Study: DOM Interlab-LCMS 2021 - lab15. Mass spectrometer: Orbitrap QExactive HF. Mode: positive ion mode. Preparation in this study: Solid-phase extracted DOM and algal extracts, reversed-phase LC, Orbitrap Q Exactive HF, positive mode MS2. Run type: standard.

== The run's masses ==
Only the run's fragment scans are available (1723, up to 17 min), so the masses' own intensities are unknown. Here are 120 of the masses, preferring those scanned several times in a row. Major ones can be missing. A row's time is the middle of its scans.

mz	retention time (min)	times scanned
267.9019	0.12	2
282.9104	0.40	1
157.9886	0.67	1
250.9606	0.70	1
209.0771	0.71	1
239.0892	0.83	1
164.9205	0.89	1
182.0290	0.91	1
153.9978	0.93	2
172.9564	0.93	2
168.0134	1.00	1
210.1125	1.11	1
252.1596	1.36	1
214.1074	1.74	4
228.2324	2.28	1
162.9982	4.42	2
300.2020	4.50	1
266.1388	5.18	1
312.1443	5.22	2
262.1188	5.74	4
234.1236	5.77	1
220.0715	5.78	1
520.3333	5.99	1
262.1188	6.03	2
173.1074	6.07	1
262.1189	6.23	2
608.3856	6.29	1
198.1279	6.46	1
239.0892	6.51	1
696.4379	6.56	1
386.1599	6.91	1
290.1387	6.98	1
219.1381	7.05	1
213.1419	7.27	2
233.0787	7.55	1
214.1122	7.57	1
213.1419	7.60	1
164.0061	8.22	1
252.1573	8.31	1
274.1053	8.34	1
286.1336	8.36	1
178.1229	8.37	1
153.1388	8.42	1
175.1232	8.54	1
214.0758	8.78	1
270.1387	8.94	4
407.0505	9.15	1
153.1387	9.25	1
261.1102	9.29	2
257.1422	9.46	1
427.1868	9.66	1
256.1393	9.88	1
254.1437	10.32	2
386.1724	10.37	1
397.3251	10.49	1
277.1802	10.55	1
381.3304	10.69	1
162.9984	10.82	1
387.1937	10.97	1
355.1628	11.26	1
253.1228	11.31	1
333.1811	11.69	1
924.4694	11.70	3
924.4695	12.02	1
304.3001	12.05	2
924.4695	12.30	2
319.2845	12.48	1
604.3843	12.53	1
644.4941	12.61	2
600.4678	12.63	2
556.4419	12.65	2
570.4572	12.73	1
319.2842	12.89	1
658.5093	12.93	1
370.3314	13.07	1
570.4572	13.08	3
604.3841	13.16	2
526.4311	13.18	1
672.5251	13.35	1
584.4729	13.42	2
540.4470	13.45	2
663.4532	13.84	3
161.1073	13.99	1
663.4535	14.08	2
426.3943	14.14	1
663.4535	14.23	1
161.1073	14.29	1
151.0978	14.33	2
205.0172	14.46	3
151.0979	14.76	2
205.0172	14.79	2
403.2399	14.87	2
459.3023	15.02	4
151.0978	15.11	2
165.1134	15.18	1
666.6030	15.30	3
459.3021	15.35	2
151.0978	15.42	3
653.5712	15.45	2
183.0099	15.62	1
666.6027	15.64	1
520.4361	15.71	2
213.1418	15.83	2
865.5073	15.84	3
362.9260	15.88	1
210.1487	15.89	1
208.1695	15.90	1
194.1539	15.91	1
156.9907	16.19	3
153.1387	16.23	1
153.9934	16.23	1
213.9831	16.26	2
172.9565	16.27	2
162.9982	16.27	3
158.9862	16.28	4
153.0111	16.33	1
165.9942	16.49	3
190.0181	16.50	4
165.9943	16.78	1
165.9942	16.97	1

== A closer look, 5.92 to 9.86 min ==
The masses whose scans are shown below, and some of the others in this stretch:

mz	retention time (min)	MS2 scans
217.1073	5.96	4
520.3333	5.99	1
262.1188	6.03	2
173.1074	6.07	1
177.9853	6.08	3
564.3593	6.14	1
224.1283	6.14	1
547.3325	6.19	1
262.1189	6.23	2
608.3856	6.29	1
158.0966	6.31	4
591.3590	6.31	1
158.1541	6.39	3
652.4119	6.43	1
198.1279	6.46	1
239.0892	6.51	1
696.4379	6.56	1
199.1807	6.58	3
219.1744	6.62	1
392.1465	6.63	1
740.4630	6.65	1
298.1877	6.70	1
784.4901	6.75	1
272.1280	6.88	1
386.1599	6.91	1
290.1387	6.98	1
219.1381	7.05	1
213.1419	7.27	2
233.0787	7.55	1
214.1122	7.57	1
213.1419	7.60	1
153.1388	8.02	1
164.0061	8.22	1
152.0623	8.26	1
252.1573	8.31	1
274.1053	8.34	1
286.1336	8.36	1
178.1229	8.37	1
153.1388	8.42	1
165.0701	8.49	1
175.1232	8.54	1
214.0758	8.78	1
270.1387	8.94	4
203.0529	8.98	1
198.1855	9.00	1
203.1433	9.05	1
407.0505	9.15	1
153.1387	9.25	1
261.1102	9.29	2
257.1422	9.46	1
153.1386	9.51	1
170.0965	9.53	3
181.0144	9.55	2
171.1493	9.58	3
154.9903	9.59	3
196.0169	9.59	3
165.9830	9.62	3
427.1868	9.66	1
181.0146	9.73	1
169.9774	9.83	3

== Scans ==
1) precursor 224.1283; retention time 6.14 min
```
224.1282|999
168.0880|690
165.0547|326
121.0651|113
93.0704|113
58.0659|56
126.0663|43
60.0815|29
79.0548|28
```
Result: Ion formula C12H18NO3+; adduct and structure open. A better scan would help confirm this.

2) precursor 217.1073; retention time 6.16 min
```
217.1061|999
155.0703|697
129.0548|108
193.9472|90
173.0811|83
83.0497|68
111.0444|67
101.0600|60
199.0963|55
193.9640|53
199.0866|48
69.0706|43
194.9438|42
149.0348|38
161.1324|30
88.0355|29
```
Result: Candidate ion formulas, none certain: C10H17O5+ 0.92. If right, neutral C10H16O5, [M+H]+. Assuming C10H17O5+: assigned ions: 199.0963 C10H15O4+, 173.0811 C8H13O4+, 155.0703 C8H11O3+, 129.0548 C6H9O3+, 111.0444 C6H7O2+, 101.0600 C5H9O2+, 83.0497 C5H7O+, 69.0706 C5H9+. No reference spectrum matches.

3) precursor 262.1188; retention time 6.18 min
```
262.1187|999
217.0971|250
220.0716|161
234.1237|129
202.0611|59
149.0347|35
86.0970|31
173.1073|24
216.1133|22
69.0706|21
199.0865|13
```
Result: Likely Imazapyr, CC(C)C1(C)NC(c2ncccc2C(=O)O)=NC1=O (C13H15N3O3, [M+H]+). Confidence 0.86. Likely class: Carboxylic acids and derivatives.
Peak assignments:
69.0706 C5H9+
86.0970 C5H12N+
149.0347 C7H5N2O2+
173.1073 C11H13N2+ (loss of C2H3NO3)
199.0865 C12H11N2O+ (loss of CH5NO2)
202.0611 C10H8N3O2+ (loss of C3H8O)
216.1133 C12H14N3O+ (loss of CH2O2)
217.0971 C12H13N2O2+ (loss of CH3NO)
220.0716 C10H10N3O3+ (loss of C3H6)
234.1237 C12H16N3O2+ (loss of CO)
262.1187 precursor
Structure candidates for C13H15N3O3 [M+H]+, most likely first:
Imazapyr, CC(C)C1(C)NC(c2ncccc2C(=O)O)=NC1=O, p=0.86
not listed, p=0.14

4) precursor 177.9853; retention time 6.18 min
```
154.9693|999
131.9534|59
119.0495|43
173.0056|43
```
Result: Reads as inorganic or metal-containing ion. Confidence 0.80.

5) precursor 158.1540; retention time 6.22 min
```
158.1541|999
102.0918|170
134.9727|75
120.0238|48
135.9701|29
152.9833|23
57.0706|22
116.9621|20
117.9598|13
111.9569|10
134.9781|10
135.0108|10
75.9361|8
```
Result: C9H20NO+; most likely C9H19NO as [M+H]+. No structure assigned.

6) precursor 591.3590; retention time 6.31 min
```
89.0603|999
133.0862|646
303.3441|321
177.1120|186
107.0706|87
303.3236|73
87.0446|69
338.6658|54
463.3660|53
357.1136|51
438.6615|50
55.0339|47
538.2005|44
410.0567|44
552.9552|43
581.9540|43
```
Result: [M+H]+ of C26H54O14; best candidate, uncertain: HO-PEG13-OH, OCCOCCOCCOCCOCCOCCOCCOCCOCCOCCOCCOCCOCCO. Another ion of the same compound would help confirm this. Confidence 0.56.
Peak assignments:
87.0446 C4H7O2+
89.0603 C4H9O2+
107.0706 C4H11O3+
133.0862 C6H13O3+
177.1120 C8H17O4+

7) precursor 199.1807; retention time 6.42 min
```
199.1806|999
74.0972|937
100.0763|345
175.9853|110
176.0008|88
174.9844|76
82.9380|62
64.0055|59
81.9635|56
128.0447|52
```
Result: C11H23N2O+; most likely C11H22N2O as [M+H]+. No structure assigned. Confidence 0.87. Likely class: Organic carbonic acids and derivatives.
Peak assignments:
74.0972 C4H12N+
100.0763 C5H10NO+ (loss of C6H13N)
199.1806 precursor
Structure candidates for C11H22N2O [M+H]+, most likely first:
3-cyclohexyl-1,1-diethylurea, CCN(CC)C(=O)NC1CCCCC1, p=0.11
not listed, p=0.89

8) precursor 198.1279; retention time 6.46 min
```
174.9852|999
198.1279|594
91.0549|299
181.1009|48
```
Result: Ion formula probably C14H16N+.

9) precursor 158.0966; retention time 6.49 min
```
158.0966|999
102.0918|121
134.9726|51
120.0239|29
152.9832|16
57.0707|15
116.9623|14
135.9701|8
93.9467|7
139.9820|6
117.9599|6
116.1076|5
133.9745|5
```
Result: By mass alone: 57.0707 C4H9+. No formula scored well. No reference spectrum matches.

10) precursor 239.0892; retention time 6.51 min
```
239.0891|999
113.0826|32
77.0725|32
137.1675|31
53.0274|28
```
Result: Ion formula C10H16NaO5+; adduct and structure open. Another ion of the same compound would help confirm this.

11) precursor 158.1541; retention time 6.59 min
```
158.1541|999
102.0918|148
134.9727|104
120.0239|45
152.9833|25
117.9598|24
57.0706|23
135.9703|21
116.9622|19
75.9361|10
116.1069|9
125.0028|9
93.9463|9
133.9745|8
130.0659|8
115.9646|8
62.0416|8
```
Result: C9H20NO+; most likely C9H19NO as [M+H]+. No structure assigned.

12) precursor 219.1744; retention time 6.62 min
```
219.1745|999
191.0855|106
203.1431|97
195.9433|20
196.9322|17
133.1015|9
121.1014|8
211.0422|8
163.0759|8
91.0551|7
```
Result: C15H23O+; most likely C15H22O as [M+H]+. No structure assigned.

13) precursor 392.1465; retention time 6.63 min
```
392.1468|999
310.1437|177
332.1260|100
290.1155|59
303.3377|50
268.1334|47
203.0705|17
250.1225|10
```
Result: Likely Diacetylmorphine (Heroin), CC(=O)Oc1ccc2c3c1OC1C(OC(C)=O)C=CC4C(C2)N(C)CCC341 (C21H23NO5, [M+Na]+). Confidence 0.80. Likely class: Morphinans.
Peak assignments:
203.0705 C12H11O3+
268.1334 C17H18NO2+
290.1155 C17H17NNaO2+
310.1437 C17H21NNaO3+ (loss of C4H2O2)
332.1260 C19H19NNaO3+ (loss of C2H4O2)
392.1468 precursor
Structure candidates for C21H23NO5 [M+Na]+, most likely first:
Diacetylmorphine (Heroin), CC(=O)Oc1ccc2c3c1OC1C(OC(C)=O)C=CC4C(C2)N(C)CCC341, p=0.80
CC(=O)OC12CCC(=O)C3Oc4c(C)ccc5c4C31CCN(C(C)=O)C2C5, p=0.06
COc1ccc2c3c1OC1C(OC(C)=O)=CCC4C(C2)N(C(C)=O)CCC314, p=0.03
not listed, p=0.11

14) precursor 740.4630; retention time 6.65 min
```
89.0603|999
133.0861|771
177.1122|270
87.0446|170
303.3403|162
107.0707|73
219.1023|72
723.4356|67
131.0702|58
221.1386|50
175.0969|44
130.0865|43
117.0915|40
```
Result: Likely HO-PEG16-OH, OCCOCCOCCOCCOCCOCCOCCOCCOCCOCCOCCOCCOCCOCCOCCOCCO (C32H66O17, [M+NH4]+). Confidence 0.82. Likely class: Organooxygen compounds.
Peak assignments:
87.0446 C4H7O2+
89.0603 C4H9O2+ (piece *CCOCCO)
107.0707 C4H11O3+ (piece *OCCOCCO)
117.0915 C6H13O2+
131.0702 C6H11O3+
133.0861 C6H13O3+ (piece *CCOCCOCCO)
175.0969 C8H15O4+
177.1122 C8H17O4+ (piece *CCOCCOCCOCCO)
219.1023 C13H15O3+
221.1386 C10H21O5+ (piece *CCOCCOCCOCCOCCO)
Structure candidates for C32H66O17 [M+NH4]+, most likely first:
HO-PEG16-OH, OCCOCCOCCOCCOCCOCCOCCOCCOCCOCCOCCOCCOCCOCCOCCOCCO, p=0.82
not listed, p=0.18

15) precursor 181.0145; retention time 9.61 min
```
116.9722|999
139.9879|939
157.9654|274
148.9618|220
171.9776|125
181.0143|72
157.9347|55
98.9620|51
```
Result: Reads as inorganic or metal-containing ion. Confidence 0.80.

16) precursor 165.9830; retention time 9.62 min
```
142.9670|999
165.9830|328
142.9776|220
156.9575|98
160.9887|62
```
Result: Reads as inorganic or metal-containing ion. Confidence 0.80.

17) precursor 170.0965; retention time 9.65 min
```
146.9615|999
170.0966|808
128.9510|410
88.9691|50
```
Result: Ion formula probably C12H12N+. Some main peaks are unassigned, so the spectrum may be mixed.

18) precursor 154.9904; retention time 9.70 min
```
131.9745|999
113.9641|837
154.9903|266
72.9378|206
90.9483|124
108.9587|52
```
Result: Reads as inorganic or metal-containing ion. Confidence 0.80.

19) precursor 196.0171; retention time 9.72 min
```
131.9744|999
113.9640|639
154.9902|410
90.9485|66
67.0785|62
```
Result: Reads as inorganic or metal-containing ion. Confidence 0.80.

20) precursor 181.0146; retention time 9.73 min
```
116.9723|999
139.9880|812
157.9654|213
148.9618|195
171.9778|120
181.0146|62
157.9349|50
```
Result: Reads as inorganic or metal-containing ion. Confidence 0.80.

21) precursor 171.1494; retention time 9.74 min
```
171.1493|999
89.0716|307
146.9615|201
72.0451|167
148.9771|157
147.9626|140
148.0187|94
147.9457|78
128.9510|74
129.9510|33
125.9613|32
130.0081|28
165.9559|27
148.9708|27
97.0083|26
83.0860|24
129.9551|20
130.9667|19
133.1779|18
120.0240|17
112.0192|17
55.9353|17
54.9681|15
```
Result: [M+H]+ of C9H18N2O; a weak lead is 3-Cyclohexyl-1,1-dimethylurea, CN(C)C(=O)NC1CCCCC1 or something close to it.

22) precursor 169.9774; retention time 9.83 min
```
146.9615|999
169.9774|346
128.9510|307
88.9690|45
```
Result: Reads as inorganic or metal-containing ion. Confidence 0.80.

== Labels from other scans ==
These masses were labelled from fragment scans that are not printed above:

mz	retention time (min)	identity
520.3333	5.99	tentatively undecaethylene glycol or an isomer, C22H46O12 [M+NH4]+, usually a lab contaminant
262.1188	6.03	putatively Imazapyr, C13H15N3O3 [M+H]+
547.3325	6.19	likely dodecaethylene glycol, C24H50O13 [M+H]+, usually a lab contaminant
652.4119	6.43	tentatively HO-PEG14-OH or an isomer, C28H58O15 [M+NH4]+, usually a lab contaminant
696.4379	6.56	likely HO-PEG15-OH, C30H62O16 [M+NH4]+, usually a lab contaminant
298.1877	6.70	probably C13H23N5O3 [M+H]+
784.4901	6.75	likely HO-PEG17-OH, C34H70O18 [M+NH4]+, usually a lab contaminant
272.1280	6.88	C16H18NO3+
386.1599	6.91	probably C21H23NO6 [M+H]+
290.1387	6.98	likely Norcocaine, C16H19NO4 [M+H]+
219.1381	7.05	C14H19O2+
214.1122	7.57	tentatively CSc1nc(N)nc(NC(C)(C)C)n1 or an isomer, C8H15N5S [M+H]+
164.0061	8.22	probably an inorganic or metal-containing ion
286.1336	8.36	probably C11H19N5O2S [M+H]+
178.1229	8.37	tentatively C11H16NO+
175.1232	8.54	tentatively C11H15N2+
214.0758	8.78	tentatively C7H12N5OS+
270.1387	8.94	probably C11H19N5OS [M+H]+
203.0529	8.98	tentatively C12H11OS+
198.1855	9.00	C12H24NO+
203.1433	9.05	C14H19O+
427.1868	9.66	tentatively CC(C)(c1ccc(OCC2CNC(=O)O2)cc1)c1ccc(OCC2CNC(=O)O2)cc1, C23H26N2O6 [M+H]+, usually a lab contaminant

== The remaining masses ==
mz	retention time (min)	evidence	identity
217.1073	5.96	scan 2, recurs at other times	unknown (perhaps background, or a peak's tail)
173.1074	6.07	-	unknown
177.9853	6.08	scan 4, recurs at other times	probably an inorganic or metal-containing ion (perhaps background, or a peak's tail)
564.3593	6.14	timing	probably [M+NH4]+ of the molecule that gives 547.3325 (likely dodecaethylene glycol), usually a lab contaminant
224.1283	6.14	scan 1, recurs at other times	probably C12H18NO3+ (perhaps background, or a peak's tail)
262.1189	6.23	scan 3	likely Imazapyr, C13H15N3O3 [M+H]+
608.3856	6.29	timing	probably [M+NH4]+ of the molecule that gives 591.3590 (tentatively HO-PEG13-OH), usually a lab contaminant
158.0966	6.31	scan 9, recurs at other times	unknown (perhaps background, or a peak's tail)
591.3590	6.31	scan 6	tentatively HO-PEG13-OH, C26H54O14 [M+H]+, usually a lab contaminant
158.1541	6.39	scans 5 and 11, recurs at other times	probably C9H19NO [M+H]+ (perhaps background, or a peak's tail)
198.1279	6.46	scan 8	tentatively C14H16N+
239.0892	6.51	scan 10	probably C10H16NaO5+
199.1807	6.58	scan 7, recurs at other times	probably C11H22N2O [M+H]+ (perhaps background, or a peak's tail)
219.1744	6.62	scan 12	probably C15H22O [M+H]+
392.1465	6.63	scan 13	likely Diacetylmorphine (Heroin), C21H23NO5 [M+Na]+
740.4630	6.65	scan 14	likely HO-PEG16-OH, C32H66O17 [M+NH4]+, usually a lab contaminant
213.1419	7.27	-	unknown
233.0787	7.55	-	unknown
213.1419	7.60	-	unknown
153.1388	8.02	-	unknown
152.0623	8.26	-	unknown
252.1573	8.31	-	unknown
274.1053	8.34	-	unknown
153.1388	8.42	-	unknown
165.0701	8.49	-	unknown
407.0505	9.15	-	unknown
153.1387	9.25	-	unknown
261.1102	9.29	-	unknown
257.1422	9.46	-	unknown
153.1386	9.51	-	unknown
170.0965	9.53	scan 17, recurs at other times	tentatively C12H12N+ (the spectrum may be mixed) (perhaps background, or a peak's tail)
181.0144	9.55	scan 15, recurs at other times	probably an inorganic or metal-containing ion (perhaps background, or a peak's tail)
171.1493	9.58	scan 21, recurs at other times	tentatively 3-Cyclohexyl-1,1-dimethylurea or an isomer, C9H18N2O [M+H]+ (perhaps background, or a peak's tail)
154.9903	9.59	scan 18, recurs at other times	probably an inorganic or metal-containing ion (perhaps background, or a peak's tail)
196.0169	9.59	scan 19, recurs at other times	probably an inorganic or metal-containing ion (perhaps background, or a peak's tail)
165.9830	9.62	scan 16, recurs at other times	probably an inorganic or metal-containing ion (perhaps background, or a peak's tail)
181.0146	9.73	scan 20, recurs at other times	probably an inorganic or metal-containing ion (perhaps background, or a peak's tail)
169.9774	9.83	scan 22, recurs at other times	probably an inorganic or metal-containing ion (perhaps background, or a peak's tail)

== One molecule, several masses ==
- At 6.19 min, 2 masses probably come from one molecule, likely dodecaethylene glycol (C24H50O13), usually a lab contaminant: 547.3325 [M+H]+ and 564.3593 [M+NH4]+.
- At 6.31 min, 2 masses probably come from one molecule, tentatively HO-PEG13-OH (C26H54O14), usually a lab contaminant: 591.3590 [M+H]+ and 608.3856 [M+NH4]+.